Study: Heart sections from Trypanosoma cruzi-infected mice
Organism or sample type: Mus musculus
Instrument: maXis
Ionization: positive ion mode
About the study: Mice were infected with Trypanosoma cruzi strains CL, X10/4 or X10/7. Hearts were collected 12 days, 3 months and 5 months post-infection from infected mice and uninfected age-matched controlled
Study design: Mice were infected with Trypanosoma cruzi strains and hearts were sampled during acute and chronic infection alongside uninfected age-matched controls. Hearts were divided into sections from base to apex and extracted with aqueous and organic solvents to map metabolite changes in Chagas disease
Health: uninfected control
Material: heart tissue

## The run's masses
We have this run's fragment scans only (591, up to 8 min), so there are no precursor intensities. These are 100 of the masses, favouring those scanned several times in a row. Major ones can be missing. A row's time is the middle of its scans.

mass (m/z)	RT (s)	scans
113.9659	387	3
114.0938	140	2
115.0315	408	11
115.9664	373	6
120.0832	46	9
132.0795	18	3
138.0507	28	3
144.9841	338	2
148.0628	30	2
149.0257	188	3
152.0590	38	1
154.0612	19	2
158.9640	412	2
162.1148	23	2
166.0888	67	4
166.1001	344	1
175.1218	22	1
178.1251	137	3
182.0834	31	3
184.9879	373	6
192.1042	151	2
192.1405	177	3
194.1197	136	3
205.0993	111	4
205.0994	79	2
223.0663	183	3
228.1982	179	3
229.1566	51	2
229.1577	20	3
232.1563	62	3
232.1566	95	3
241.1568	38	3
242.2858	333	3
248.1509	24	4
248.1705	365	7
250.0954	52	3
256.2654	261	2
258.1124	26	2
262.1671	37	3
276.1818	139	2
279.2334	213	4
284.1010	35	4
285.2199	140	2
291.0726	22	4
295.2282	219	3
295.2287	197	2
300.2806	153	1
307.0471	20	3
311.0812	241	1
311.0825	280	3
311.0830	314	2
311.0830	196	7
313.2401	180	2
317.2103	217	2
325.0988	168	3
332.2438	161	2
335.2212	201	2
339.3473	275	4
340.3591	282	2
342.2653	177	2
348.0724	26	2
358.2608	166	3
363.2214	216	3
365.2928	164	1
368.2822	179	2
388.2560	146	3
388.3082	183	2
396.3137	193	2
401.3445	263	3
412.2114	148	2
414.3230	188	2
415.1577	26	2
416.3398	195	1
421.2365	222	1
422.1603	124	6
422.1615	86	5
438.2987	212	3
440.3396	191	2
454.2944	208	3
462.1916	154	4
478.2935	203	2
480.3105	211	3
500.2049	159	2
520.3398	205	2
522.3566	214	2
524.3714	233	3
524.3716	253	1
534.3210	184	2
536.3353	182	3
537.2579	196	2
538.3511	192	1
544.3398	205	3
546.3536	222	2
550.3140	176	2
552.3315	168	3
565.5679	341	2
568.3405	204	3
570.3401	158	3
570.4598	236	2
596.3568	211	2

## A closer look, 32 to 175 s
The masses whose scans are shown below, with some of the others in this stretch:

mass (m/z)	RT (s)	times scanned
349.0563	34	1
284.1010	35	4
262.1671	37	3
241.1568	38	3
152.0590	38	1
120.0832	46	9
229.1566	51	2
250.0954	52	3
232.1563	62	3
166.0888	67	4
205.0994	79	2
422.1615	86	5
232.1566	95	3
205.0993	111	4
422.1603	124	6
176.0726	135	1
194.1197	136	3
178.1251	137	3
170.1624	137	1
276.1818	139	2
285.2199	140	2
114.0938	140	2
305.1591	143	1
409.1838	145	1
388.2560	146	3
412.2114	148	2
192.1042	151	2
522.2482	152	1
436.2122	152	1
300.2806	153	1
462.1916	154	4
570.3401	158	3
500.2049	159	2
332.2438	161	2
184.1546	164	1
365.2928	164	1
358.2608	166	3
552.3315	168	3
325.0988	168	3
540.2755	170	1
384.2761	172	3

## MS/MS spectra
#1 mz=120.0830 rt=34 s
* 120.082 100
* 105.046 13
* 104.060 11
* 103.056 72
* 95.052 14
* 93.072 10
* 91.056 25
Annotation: Neutral losses: NH3 to 103.056, HCN to 93.072.

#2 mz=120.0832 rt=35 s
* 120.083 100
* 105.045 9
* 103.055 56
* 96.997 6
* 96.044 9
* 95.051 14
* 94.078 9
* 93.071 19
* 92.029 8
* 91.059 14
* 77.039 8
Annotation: Ion formula probably C5H14NS+. The call may need more than this one scan.

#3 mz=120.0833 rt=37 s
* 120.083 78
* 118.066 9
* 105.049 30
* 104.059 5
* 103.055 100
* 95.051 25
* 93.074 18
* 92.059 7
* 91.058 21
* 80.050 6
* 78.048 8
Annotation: Small ions: 118.066 C8H8N+, 80.050 C5H6N+.

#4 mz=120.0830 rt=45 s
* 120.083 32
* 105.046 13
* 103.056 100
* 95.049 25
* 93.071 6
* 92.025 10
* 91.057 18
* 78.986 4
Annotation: Neutral losses: NH3 to 103.056. Small ions: 93.071 C7H9+.

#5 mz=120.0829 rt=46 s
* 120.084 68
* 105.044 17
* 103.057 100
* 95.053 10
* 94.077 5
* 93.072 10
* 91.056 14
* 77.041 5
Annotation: Ion formula probably C5H14NS+. The call may need more than this one scan.

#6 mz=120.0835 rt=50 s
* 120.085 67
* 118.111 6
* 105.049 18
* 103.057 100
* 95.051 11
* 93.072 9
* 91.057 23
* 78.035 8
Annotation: Ion formula probably C5H14NS+. The call may need more than this one scan.

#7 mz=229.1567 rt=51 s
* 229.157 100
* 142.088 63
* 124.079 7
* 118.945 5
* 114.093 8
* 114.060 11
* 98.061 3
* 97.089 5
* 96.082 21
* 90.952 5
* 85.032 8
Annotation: Likely formula C11H20N2O3 ([M+H]+, ion C11H21N2O3+). A better scan would help confirm this.

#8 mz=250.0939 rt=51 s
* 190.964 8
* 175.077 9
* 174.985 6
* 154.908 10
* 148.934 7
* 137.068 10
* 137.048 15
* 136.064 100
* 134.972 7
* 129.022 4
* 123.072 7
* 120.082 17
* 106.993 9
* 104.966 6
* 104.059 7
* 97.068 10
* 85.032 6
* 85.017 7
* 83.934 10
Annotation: Likely formula C10H11N5O3 ([M+H]+, ion C10H12N5O3+). A better scan would help confirm this.

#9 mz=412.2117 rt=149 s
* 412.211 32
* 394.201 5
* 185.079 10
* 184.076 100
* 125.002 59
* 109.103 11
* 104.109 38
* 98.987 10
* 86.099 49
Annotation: Tentatively the lipid LPC 9:1;O (C17H34NO8P, [M+H]+).

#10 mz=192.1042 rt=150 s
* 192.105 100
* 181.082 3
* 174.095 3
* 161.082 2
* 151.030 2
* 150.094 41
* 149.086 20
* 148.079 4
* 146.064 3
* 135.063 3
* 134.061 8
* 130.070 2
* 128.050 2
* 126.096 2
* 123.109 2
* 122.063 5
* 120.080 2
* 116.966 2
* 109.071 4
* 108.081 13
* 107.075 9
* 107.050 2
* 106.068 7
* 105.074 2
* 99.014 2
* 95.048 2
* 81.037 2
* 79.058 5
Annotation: Tentative formulas, best first: C8H18NO2S+, score 0.57. The first would be C8H17NO2S as [M+H]+. Neutral losses: C2H2O to 150.094.

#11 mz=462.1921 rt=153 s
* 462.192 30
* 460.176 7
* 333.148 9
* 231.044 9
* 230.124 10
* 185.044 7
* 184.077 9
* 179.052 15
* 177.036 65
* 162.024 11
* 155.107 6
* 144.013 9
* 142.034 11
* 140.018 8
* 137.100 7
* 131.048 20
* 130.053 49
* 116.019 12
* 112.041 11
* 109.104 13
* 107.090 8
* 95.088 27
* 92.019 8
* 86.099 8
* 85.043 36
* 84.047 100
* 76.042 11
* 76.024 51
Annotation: Assigned product ions: 179.052 C10H11OS+, 131.048 C9H7O+. Likely formula C19H31N3O8S ([M+H]+, ion C19H32N3O8S+). Much of the strong signal is not assigned to this ion.

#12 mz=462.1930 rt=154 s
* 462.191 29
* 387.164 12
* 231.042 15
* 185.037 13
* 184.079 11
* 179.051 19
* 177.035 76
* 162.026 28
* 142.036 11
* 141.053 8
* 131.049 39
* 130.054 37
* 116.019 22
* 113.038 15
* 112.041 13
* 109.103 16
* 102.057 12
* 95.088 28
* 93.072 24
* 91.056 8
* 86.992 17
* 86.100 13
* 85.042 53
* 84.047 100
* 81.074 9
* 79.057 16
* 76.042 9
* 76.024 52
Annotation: Ion formula probably C19H32N3O8S+. A better scan would help confirm this. Much of the strong signal is not assigned to this ion.

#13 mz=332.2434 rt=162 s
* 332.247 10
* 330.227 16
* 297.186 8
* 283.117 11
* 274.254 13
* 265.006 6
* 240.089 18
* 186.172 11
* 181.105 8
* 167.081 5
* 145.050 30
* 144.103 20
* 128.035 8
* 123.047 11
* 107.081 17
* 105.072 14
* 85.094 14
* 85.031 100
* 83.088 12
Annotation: Ion formula probably C17H34NO5+. A better scan would help confirm this. Much of the strong signal is not assigned to this ion.

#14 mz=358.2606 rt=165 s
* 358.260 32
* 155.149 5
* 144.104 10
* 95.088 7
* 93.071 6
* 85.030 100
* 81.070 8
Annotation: Ion formula probably C19H36NO5+. A better scan would help confirm this. Much of the strong signal is not assigned to this ion.

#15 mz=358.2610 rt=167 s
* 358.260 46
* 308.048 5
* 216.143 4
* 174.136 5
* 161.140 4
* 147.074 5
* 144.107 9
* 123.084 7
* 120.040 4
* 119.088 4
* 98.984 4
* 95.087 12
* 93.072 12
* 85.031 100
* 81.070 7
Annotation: Composition C19H36NO5+; not identified further. A better scan would help confirm this. Much of the strong signal is not assigned to this ion.

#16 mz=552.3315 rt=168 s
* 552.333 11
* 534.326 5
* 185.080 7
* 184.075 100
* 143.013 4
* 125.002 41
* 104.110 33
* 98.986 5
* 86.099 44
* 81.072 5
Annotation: Tentatively the lipid PC 18:1;O (C26H50NO9P, [M+H]+).

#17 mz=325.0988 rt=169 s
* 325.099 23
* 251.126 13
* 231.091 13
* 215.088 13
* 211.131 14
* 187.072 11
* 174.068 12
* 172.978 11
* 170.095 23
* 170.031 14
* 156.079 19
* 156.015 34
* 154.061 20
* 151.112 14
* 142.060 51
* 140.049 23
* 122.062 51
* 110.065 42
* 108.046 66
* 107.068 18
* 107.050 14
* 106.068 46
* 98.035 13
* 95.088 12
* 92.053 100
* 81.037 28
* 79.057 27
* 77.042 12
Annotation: Likely formula C13H16N4O4S ([M+H]+, ion C13H17N4O4S+). Class: Benzene and substituted derivatives. A better scan would help confirm this.
Possible structures for C13H16N4O4S [M+H]+ (probability): 0.10 CCOc1ncnc(NS(=O)(=O)c2ccc(N)cc2)c1OC; 0.04 CCOc1cc(NS(=O)(=O)c2ccc(N)cc2)nc(OC)n1 (in silico); 0.86 something else

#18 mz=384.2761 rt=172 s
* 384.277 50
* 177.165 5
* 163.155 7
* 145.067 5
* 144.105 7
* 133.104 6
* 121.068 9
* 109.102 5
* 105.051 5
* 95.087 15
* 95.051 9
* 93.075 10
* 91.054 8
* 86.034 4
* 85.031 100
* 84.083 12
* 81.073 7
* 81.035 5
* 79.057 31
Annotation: Composition C21H38NO5+; not identified further. A better scan would help confirm this. Much of the strong signal is not assigned to this ion.

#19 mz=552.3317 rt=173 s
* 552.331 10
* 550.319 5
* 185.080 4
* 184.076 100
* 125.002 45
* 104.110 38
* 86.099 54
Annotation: Tentatively the lipid PC 18:1;O (C26H50NO9P, [M+H]+).

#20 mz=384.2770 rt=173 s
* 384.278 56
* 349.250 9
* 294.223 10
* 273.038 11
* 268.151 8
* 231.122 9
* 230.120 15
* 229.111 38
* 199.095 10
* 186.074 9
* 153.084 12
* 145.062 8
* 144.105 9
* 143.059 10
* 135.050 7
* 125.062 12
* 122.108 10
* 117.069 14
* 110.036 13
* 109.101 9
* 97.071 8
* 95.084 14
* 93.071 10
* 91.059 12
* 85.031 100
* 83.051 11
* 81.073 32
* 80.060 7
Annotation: Ion formula probably C21H38NO5+. A better scan would help confirm this. Much of the strong signal is not assigned to this ion.

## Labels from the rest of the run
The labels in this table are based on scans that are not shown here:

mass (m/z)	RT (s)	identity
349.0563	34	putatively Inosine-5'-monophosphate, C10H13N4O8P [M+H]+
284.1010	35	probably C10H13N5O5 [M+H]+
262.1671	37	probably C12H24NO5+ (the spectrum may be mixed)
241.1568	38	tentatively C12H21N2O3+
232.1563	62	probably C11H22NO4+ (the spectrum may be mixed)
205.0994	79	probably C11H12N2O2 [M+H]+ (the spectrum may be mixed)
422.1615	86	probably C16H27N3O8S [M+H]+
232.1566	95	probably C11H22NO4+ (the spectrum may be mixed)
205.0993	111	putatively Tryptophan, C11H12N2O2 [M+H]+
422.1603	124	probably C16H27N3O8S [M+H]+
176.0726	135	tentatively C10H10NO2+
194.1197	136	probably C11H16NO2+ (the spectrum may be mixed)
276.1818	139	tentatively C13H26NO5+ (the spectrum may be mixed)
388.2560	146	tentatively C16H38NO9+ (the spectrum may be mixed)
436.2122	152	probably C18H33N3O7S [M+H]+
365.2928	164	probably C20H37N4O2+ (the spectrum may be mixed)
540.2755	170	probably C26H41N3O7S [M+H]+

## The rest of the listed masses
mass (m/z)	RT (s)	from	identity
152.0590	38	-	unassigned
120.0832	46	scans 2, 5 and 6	tentatively C5H14NS+
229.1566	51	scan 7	probably C11H20N2O3 [M+H]+
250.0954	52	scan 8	probably C10H11N5O3 [M+H]+
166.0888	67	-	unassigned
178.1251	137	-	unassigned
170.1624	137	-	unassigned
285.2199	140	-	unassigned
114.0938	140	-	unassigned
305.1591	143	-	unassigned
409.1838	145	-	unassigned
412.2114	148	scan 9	tentatively LPC 9:1;O, C17H34NO8P [M+H]+
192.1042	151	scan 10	unassigned
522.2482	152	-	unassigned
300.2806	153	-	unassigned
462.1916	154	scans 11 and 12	probably C19H31N3O8S [M+H]+ (the spectrum may be mixed)
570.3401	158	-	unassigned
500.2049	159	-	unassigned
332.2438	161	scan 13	tentatively C17H34NO5+ (the spectrum may be mixed)
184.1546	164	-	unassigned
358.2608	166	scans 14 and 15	tentatively C19H36NO5+ (the spectrum may be mixed)
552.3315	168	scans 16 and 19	tentatively PC 18:1;O, C26H50NO9P [M+H]+
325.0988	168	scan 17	probably C13H16N4O4S [M+H]+
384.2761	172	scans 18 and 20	probably C21H38NO5+ (the spectrum may be mixed)